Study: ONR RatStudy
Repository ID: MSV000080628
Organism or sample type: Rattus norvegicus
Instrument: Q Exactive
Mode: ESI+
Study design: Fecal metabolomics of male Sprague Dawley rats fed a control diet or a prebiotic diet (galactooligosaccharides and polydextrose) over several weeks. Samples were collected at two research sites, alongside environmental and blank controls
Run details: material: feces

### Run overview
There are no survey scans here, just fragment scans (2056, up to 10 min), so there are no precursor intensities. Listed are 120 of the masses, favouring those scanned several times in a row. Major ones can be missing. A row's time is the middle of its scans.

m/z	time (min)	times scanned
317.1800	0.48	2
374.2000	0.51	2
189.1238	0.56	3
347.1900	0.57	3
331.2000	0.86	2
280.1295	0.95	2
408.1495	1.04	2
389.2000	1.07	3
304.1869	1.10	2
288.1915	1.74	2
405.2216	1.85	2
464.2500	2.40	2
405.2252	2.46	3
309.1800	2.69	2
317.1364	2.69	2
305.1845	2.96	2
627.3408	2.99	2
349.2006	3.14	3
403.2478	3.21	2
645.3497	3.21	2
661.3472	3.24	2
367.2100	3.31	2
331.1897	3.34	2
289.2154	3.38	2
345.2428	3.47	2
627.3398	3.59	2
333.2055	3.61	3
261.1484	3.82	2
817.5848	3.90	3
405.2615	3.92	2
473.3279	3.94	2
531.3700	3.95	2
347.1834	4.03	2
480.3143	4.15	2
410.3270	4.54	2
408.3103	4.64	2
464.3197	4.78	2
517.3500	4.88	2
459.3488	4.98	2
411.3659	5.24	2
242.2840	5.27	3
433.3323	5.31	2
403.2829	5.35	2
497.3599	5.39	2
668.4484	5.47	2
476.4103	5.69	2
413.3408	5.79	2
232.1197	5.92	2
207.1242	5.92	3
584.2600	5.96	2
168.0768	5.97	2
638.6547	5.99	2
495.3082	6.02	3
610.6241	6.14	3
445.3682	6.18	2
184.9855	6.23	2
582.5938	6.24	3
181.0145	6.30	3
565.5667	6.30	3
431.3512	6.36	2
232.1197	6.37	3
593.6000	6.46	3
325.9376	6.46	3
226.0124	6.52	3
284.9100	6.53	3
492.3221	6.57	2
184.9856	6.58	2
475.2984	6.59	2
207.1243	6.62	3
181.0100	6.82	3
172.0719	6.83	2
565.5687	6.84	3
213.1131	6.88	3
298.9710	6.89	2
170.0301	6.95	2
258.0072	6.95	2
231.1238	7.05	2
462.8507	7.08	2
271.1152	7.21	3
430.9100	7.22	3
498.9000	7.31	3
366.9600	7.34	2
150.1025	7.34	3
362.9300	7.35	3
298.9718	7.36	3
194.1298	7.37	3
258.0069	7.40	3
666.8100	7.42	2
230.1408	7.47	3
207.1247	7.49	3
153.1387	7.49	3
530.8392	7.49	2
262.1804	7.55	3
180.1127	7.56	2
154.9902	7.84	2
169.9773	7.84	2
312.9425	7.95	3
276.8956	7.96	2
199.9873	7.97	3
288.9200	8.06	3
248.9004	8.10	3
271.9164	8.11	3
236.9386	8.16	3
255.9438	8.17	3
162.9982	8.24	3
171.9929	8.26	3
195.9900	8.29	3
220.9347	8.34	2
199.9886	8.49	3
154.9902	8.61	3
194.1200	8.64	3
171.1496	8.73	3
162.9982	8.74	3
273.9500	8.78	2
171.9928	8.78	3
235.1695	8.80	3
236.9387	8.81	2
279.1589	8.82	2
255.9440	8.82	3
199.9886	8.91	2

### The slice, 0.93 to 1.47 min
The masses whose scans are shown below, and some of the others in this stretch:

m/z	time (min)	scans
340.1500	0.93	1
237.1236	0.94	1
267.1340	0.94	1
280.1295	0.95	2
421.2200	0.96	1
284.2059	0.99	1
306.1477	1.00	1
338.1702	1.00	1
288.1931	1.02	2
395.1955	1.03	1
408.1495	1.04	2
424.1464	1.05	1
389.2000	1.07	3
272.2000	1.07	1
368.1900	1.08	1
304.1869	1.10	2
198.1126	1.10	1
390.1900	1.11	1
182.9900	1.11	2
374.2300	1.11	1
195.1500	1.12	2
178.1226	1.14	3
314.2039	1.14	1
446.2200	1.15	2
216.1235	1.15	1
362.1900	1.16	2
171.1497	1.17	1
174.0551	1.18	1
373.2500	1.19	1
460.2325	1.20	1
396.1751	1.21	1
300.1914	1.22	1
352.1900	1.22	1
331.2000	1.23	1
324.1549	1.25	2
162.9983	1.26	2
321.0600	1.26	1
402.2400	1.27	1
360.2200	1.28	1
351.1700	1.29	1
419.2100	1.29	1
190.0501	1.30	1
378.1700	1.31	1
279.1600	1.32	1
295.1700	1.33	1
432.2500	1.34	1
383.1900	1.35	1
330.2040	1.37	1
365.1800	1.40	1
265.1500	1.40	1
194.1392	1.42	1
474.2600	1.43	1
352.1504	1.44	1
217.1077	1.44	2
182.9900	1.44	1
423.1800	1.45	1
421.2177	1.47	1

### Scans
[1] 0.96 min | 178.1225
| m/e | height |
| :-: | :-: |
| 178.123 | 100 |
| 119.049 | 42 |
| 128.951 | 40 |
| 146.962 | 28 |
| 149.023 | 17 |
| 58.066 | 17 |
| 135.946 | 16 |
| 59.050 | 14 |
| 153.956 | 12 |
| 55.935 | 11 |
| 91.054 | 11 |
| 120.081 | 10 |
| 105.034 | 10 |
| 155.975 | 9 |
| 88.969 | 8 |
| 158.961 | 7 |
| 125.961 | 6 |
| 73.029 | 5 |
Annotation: Tentatively trimethyl(phenacyl)azanium, C[N+](C)(C)CC(=O)c1ccccc1 (C11H16NO, [M]+).

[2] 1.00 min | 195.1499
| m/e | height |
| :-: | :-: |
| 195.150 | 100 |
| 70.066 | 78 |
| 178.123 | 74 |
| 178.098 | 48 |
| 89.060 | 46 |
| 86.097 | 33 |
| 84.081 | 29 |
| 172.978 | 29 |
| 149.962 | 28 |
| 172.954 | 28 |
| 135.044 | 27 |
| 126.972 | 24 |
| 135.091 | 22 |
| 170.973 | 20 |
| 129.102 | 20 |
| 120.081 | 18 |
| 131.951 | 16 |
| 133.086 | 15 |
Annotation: Ion formula probably C11H19N2O+. A better scan would help confirm this.

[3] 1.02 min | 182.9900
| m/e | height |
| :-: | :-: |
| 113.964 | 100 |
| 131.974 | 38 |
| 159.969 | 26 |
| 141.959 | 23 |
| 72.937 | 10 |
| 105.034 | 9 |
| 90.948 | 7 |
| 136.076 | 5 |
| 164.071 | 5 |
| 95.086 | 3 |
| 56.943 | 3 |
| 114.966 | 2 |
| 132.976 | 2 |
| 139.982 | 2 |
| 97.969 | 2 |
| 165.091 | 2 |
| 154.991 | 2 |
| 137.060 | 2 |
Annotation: Reads as inorganic or metal-containing ion. Estimated probability 0.80.

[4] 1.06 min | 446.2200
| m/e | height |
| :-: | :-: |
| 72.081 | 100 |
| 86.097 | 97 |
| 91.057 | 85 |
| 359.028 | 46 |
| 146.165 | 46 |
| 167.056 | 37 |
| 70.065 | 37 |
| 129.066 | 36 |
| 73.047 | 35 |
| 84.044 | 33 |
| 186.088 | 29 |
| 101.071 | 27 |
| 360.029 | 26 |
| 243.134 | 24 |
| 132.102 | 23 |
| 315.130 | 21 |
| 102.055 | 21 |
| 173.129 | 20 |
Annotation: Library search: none. Formula: undetermined. Small ions: 146.165 C7H20N3+, 132.102 C6H14NO2+, 129.066 C5H9N2O2+, 102.055 C4H8NO2+, 101.071 C4H9N2O+, 86.097 C5H12N+, 84.044 C4H6NO+, 72.081 C4H10N+, 70.065 C4H8N+.

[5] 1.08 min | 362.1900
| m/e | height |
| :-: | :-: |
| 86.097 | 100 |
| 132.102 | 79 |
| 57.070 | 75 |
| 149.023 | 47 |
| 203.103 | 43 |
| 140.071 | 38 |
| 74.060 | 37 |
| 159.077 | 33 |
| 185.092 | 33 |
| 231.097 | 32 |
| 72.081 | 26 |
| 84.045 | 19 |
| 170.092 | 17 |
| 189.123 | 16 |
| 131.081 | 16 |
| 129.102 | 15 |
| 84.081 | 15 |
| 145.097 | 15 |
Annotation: Ion formula probably C15H28N3O7+. A better scan would help confirm this. Estimated probability 0.66.
Peak formulas, by exact mass:
57.070 = C4H9+
72.081 = C4H10N+
74.060 = C3H8NO+
84.045 = C4H6NO+
84.081 = C5H10N+
86.097 = C5H12N+
129.102 = C6H13N2O+
131.081 = C5H11N2O2+
132.102 = C6H14NO2+
140.071 = C7H10NO2+
145.097 = C6H13N2O2+
149.023 = C8H5O3+
159.077 = C6H11N2O3+
170.092 = C7H12N3O2+
185.092 = C8H13N2O3+
189.123 = C8H17N2O3+
203.103 = C8H15N2O4+
231.097 = C9H15N2O5+

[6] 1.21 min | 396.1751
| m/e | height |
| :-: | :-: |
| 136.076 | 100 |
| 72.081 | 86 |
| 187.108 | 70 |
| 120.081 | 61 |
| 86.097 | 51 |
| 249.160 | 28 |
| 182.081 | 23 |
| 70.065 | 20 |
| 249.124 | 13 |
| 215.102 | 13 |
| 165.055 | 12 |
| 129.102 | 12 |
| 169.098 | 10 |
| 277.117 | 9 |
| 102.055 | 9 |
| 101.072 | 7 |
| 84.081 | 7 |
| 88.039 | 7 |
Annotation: [M+H]+ of C18H25N3O7; a weak lead is Asp-Val-Tyr, CC(C)C(NC(=O)C(N)CC(=O)O)C(=O)NC(Cc1ccc(O)cc1)C(=O)O or something close to it. Estimated probability 0.59. Class: Polypeptides.
Peak formulas, by exact mass:
70.065 = C4H8N+
72.081 = C4H10N+
84.081 = C5H10N+
86.097 = C5H12N+
88.039 = C3H6NO2+
101.072 = C4H9N2O+
102.055 = C4H8NO2+
120.081 = C8H10N+
129.102 = C6H13N2O+
136.076 = C8H10NO+
165.055 = C9H9O3+
169.098 = C8H13N2O2+
182.081 = C9H12NO3+
187.108 = C8H15N2O3+
215.102 = C9H15N2O4+
249.124 = C13H17N2O3+
249.160 = C14H21N2O2+
277.117 = C14H17N2O4+

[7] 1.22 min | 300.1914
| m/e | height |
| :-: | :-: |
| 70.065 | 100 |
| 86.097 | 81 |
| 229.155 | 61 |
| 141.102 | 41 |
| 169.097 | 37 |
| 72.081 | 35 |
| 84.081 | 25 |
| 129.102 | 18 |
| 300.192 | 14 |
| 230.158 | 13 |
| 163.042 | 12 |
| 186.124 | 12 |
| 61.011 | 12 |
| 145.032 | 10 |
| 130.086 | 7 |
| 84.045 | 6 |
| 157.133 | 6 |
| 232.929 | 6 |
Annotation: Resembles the [M+H]+ spectrum of diprotin A (CCC(C)C(N)C(=O)N1CCCC1C(=O)NC(C(=O)O)C(C)CC, m/z 342.2387); the precursor differs by -C3H6. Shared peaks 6, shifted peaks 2. Formula C14H25N3O4, [M+H]+. The link is tentative.
Peak formulas, by exact mass:
70.065 = C4H8N+
72.081 = C4H10N+
84.045 = C4H6NO+
84.081 = C5H10N+
86.097 = C5H12N+
129.102 = C6H13N2O+
141.102 = C7H13N2O+
169.097 = C8H13N2O2+
229.155 = C11H21N2O3+
300.192 = C14H26N3O4+ precursor

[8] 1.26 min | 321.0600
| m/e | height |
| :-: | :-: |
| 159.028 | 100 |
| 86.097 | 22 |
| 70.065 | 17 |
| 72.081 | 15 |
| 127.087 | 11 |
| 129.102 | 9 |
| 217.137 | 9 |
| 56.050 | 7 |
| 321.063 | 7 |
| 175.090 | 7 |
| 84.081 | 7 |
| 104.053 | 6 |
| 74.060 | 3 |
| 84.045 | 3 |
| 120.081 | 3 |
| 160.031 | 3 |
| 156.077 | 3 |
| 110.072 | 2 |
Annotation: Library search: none. Tentative formulas, best first: C9H14N4O7P+ 0.15. Small ions: 86.097 C5H12N+, 84.081 C5H10N+, 72.081 C4H10N+, 70.065 C4H8N+, 56.050 C3H6N+.

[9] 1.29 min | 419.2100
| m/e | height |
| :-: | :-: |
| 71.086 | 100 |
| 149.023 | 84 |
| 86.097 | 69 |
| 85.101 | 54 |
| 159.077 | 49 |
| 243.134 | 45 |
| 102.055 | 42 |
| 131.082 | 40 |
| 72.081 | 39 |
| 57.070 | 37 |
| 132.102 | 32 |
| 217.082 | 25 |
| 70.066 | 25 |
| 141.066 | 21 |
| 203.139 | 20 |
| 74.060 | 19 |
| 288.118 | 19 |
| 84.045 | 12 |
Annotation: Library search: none. Formula: undetermined. Small ions: 141.066 C6H9N2O2+, 102.055 C4H8NO2+, 86.097 C5H12N+, 85.101 C6H13+, 84.045 C4H6NO+, 74.060 C3H8NO+, 72.081 C4H10N+, 71.086 C5H11+, 70.066 C4H8N+, 57.070 C4H9+.

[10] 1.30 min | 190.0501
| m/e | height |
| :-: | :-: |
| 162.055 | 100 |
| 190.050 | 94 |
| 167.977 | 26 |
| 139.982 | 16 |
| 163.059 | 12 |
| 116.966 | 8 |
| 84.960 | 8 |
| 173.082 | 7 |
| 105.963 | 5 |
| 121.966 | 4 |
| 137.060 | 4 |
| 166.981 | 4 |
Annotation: Likely Kynurenic acid, O=C(O)c1cc(=O)c2ccccc2[nH]1 (C10H7NO3, [M+H]+). Estimated probability 0.83. Class: Quinolines and derivatives.
Peak formulas, by exact mass:
162.055 = C9H8NO2+
190.050 = C10H8NO3+ precursor
Ranked candidates for C10H7NO3 [M+H]+:
0.83 Kynurenic acid, O=C(O)c1cc(=O)c2ccccc2[nH]1
0.17 something else

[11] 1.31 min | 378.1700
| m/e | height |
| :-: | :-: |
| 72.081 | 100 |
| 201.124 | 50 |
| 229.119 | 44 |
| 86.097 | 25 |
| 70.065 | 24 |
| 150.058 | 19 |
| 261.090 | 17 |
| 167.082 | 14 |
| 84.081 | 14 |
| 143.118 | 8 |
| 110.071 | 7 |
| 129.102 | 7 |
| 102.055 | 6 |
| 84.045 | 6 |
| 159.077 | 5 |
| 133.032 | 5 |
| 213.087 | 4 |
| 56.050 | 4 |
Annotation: Ion C15H28N3O6S+, likely [M+H]+ of C15H27N3O6S; structure open. Estimated probability 0.97. Class: Polypeptides.
Peak formulas, by exact mass:
56.050 = C3H6N+
70.065 = C4H8N+
72.081 = C4H10N+
84.045 = C4H6NO+
84.081 = C5H10N+
86.097 = C5H12N+
102.055 = C4H8NO2+
110.071 = C5H8N3+
129.102 = C6H13N2O+
133.032 = C5H9O2S+
143.118 = C7H15N2O+
150.058 = C5H12NO2S+
159.077 = C6H11N2O3+
167.082 = C8H11N2O2+
201.124 = C9H17N2O3+
213.087 = C9H13N2O4+
229.119 = C10H17N2O4+
261.090 = C10H17N2O4S+
Ranked candidates for C15H27N3O6S [M+H]+:
0.50 Val-Glu-Met, CSCCC(NC(=O)C(CCC(=O)O)NC(=O)C(N)C(C)C)C(=O)O
0.50 something else

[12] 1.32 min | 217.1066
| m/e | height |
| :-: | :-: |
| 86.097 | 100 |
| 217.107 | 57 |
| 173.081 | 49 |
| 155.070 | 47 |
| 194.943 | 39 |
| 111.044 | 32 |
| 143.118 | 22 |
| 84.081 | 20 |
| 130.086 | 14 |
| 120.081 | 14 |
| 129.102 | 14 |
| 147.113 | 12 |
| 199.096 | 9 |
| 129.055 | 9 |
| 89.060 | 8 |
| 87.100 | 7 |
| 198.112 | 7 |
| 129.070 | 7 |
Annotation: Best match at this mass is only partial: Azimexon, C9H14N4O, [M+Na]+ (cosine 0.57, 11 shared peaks). Tentative formulas, best first: C9H14N4NaO+ 0.28. Small ions: 147.113 C6H15N2O2+, 120.081 C8H10N+, 89.060 C4H9O2+, 86.097 C5H12N+, 84.081 C5H10N+.

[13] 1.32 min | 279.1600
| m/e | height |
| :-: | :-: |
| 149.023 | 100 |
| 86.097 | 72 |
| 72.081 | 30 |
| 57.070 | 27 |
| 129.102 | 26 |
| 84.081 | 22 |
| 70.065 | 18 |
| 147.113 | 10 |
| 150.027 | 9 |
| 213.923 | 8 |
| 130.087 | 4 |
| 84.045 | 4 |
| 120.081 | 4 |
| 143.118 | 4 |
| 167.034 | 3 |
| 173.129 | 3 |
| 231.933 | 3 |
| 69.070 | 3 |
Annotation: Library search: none. Formula: undetermined. Small ions: 147.113 C6H15N2O2+, 86.097 C5H12N+, 84.081 C5H10N+, 72.081 C4H10N+, 70.065 C4H8N+, 57.070 C4H9+.

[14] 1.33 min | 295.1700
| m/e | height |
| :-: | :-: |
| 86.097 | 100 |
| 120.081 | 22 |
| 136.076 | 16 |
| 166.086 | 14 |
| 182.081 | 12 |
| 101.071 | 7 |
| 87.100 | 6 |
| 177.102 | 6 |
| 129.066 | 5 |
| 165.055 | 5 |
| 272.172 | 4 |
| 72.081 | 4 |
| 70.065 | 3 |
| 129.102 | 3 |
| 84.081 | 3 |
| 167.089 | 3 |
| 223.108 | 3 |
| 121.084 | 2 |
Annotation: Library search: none. Formula: undetermined. Small ions: 120.081 C8H10N+, 101.071 C4H9N2O+, 86.097 C5H12N+.

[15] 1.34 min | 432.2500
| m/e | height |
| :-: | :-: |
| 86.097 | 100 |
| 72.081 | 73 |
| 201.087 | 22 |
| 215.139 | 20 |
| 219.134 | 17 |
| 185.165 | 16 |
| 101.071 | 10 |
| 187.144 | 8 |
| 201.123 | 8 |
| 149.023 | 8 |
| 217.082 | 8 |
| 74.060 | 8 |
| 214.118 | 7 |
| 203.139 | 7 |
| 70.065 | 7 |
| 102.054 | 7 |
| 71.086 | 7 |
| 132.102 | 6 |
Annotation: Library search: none. Tentative formulas, best first: C23H34N3O5+ 0.19. Small ions: 102.054 C4H8NO2+, 101.071 C4H9N2O+, 86.097 C5H12N+, 74.060 C3H8NO+, 72.081 C4H10N+, 71.086 C5H11+, 70.065 C4H8N+.

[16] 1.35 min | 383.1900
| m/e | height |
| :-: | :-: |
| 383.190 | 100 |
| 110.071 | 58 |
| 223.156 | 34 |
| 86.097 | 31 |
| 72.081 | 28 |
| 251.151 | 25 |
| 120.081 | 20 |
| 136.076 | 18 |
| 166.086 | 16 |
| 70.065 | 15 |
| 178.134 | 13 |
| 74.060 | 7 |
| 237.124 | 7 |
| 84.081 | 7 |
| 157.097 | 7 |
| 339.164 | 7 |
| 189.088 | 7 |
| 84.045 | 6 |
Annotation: Ion C15H28N4NaO6+, likely [M+Na]+ of C15H28N4O6; structure open. Another ion of the same compound would help confirm this. Estimated probability 0.80.
Peak formulas, by exact mass:
70.065 = C4H8N+
72.081 = C4H10N+
74.060 = C3H8NO+
84.045 = C4H6NO+
84.081 = C5H10N+
86.097 = C5H12N+
110.071 = C5H8N3+
120.081 = C8H10N+
136.076 = C8H10NO+
157.097 = C7H13N2O2+
166.086 = C9H12NO2+
178.134 = C10H16N3+
189.088 = C7H13N2O4+
223.156 = C11H19N4O+
237.124 = C12H17N2O3+
251.151 = C12H19N4O2+
339.164 = C13H24N4NaO5+
383.190 = C15H28N4NaO6+ precursor

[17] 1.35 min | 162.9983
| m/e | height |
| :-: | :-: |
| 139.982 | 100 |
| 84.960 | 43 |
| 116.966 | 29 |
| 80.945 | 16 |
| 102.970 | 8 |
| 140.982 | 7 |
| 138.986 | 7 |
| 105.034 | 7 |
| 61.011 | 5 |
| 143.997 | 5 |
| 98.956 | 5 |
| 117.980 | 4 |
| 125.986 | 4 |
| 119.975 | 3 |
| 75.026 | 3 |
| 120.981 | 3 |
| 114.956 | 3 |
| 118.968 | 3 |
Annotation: Reads as inorganic or metal-containing ion. A better scan would help confirm this. Estimated probability 0.78.

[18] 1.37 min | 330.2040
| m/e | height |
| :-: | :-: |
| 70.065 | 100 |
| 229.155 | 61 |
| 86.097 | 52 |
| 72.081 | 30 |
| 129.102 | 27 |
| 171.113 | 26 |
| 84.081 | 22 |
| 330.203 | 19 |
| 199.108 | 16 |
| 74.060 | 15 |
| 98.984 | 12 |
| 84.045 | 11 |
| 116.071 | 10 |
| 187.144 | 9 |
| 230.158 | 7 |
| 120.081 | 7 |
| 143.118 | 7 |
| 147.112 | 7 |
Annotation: Best formula C15H27N3O5 as [M+H]+; not identified further.
Peak formulas, by exact mass:
70.065 = C4H8N+
72.081 = C4H10N+
74.060 = C3H8NO+
84.045 = C4H6NO+
84.081 = C5H10N+
86.097 = C5H12N+
116.071 = C5H10NO2+
120.081 = C8H10N+
129.102 = C6H13N2O+
143.118 = C7H15N2O+
147.112 = C6H15N2O2+
171.113 = C8H15N2O2+
187.144 = C9H19N2O2+
199.108 = C9H15N2O3+
229.155 = C11H21N2O3+
330.203 = C15H28N3O5+ precursor

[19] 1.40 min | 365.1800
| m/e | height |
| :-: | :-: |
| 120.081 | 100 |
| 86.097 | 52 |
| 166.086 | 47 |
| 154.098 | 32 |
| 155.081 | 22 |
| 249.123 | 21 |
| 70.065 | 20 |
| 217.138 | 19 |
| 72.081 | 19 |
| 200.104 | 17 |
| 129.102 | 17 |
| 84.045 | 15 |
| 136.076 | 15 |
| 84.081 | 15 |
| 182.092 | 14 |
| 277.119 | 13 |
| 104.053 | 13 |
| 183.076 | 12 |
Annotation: Ion C15H26N4NaO5+, likely [M+Na]+ of C15H26N4O5; structure open. Estimated probability 0.91. Class: Carboxylic acids and derivatives. Another ion of the same compound would help confirm this.
Peak formulas, by exact mass:
70.065 = C4H8N+
72.081 = C4H10N+
84.045 = C4H6NO+
84.081 = C5H10N+
86.097 = C5H12N+
120.081 = C8H10N+
129.102 = C6H13N2O+
136.076 = C8H10NO+
154.098 = C7H12N3O+
155.081 = C7H11N2O2+
166.086 = C9H12NO2+
182.092 = C8H12N3O2+
183.076 = C8H11N2O3+
277.119 = C14H17N2O4+

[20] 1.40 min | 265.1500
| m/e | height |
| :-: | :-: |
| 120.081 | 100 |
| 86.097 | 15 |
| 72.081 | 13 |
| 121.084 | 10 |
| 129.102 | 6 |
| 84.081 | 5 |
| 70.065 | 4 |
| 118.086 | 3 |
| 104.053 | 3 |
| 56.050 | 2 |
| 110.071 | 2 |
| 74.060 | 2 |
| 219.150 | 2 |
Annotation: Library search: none. Tentative formulas, best first: C9H21N4O5+ 0.43. Small ions: 120.081 C8H10N+, 86.097 C5H12N+, 84.081 C5H10N+, 72.081 C4H10N+.

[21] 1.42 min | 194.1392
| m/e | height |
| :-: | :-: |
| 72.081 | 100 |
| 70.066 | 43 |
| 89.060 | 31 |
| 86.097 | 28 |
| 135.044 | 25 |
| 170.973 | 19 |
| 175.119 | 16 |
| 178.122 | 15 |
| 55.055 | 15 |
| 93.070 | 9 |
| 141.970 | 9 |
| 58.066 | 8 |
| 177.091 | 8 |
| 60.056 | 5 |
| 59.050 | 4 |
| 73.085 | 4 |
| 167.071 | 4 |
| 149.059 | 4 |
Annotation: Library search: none. Tentative formulas, best first: C8H20NO4+ 0.35. Small ions: 89.060 C4H9O2+, 86.097 C5H12N+, 72.081 C4H10N+, 58.066 C3H8N+.

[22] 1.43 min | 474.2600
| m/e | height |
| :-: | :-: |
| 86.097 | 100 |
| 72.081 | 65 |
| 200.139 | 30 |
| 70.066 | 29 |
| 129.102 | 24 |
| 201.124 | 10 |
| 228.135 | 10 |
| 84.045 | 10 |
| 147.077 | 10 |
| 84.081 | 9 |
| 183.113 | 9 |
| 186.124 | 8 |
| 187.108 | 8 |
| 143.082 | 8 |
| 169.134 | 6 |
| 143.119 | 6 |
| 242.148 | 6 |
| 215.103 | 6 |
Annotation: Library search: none. Tentative formulas, best first: C25H36N3O6+ 0.19. Small ions: 169.134 C9H17N2O+, 147.077 C5H11N2O3+, 143.119 C7H15N2O+, 86.097 C5H12N+, 84.081 C5H10N+, 84.045 C4H6NO+, 72.081 C4H10N+, 70.066 C4H8N+.

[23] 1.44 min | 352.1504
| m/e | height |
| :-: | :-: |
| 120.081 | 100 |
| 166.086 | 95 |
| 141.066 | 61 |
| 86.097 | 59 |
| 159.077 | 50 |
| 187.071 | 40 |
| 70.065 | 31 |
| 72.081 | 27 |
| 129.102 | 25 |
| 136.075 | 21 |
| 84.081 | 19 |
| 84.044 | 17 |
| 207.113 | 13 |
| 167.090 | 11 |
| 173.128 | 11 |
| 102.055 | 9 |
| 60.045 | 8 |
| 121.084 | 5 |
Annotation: Likely Glu-Gly-Phe, NC(CCC(=O)O)C(=O)NCC(=O)NC(Cc1ccccc1)C(=O)O or a close isomer (C16H21N3O6, [M+H]+). Estimated probability 0.72.
Peak formulas, by exact mass:
60.045 = C2H6NO+
70.065 = C4H8N+
72.081 = C4H10N+
84.044 = C4H6NO+
84.081 = C5H10N+
86.097 = C5H12N+
102.055 = C4H8NO2+
120.081 = C8H10N+
129.102 = C6H13N2O+
136.075 = C8H10NO+
141.066 = C6H9N2O2+
159.077 = C6H11N2O3+
166.086 = C9H12NO2+
173.128 = C8H17N2O2+
187.071 = C7H11N2O4+
207.113 = C11H15N2O2+

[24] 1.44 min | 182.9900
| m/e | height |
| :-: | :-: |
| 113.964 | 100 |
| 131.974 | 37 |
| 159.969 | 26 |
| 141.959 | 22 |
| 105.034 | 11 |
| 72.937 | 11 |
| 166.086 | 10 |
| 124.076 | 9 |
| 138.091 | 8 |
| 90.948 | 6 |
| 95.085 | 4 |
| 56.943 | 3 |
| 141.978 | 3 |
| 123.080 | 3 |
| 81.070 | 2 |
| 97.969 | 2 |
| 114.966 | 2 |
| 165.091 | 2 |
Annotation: Reads as inorganic or metal-containing ion. Estimated probability 0.80.

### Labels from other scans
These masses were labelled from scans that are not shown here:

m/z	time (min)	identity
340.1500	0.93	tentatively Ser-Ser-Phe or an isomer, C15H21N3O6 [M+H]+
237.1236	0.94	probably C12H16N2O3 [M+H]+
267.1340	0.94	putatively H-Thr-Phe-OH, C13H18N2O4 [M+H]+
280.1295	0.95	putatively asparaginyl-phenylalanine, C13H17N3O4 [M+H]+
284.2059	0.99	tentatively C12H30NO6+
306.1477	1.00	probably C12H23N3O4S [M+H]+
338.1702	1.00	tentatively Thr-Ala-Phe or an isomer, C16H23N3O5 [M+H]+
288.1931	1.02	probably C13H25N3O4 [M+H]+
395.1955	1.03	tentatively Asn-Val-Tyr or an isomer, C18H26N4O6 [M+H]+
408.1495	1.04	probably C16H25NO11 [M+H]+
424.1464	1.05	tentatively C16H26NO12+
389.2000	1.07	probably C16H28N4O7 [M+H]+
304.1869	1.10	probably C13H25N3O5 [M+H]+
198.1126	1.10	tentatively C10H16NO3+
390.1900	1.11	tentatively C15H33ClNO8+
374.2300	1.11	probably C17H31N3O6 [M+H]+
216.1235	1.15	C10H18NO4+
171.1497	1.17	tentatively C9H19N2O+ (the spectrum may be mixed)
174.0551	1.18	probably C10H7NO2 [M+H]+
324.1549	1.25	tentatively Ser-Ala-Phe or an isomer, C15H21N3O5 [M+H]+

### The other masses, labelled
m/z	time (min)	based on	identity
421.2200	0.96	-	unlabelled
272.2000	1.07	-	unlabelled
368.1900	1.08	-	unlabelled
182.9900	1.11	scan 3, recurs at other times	probably an inorganic or metal-containing ion (perhaps background, or a peak's tail)
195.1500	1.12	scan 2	tentatively C11H19N2O+
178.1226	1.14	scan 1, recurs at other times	tentatively trimethyl(phenacyl)azanium, C11H16NO [M]+ (perhaps background, or a peak's tail)
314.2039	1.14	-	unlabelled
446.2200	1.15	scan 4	unlabelled
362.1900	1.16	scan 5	tentatively C15H28N3O7+
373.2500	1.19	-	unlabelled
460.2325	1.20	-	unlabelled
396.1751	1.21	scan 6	tentatively Asp-Val-Tyr or an isomer, C18H25N3O7 [M+H]+
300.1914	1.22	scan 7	probably C14H25N3O4 [M+H]+
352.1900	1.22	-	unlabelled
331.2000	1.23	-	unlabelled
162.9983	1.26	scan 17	probably an inorganic or metal-containing ion
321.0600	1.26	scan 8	unlabelled
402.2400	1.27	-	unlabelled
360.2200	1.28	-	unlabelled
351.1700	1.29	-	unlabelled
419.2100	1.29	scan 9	unlabelled
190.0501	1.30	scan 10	likely Kynurenic acid, C10H7NO3 [M+H]+
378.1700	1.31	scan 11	probably C15H27N3O6S [M+H]+
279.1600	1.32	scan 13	unlabelled
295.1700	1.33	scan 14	unlabelled
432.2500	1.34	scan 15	unlabelled
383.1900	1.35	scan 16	probably C15H28N4O6 [M+Na]+
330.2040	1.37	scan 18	probably C15H27N3O5 [M+H]+
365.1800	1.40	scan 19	probably C15H26N4O5 [M+Na]+
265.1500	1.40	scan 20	unlabelled
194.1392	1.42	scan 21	unlabelled
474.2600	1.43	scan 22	unlabelled
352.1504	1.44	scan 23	likely Glu-Gly-Phe or an isomer, C16H21N3O6 [M+H]+
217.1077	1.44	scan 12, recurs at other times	unlabelled (perhaps background, or a peak's tail)
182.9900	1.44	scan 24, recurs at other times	probably an inorganic or metal-containing ion (perhaps background, or a peak's tail)
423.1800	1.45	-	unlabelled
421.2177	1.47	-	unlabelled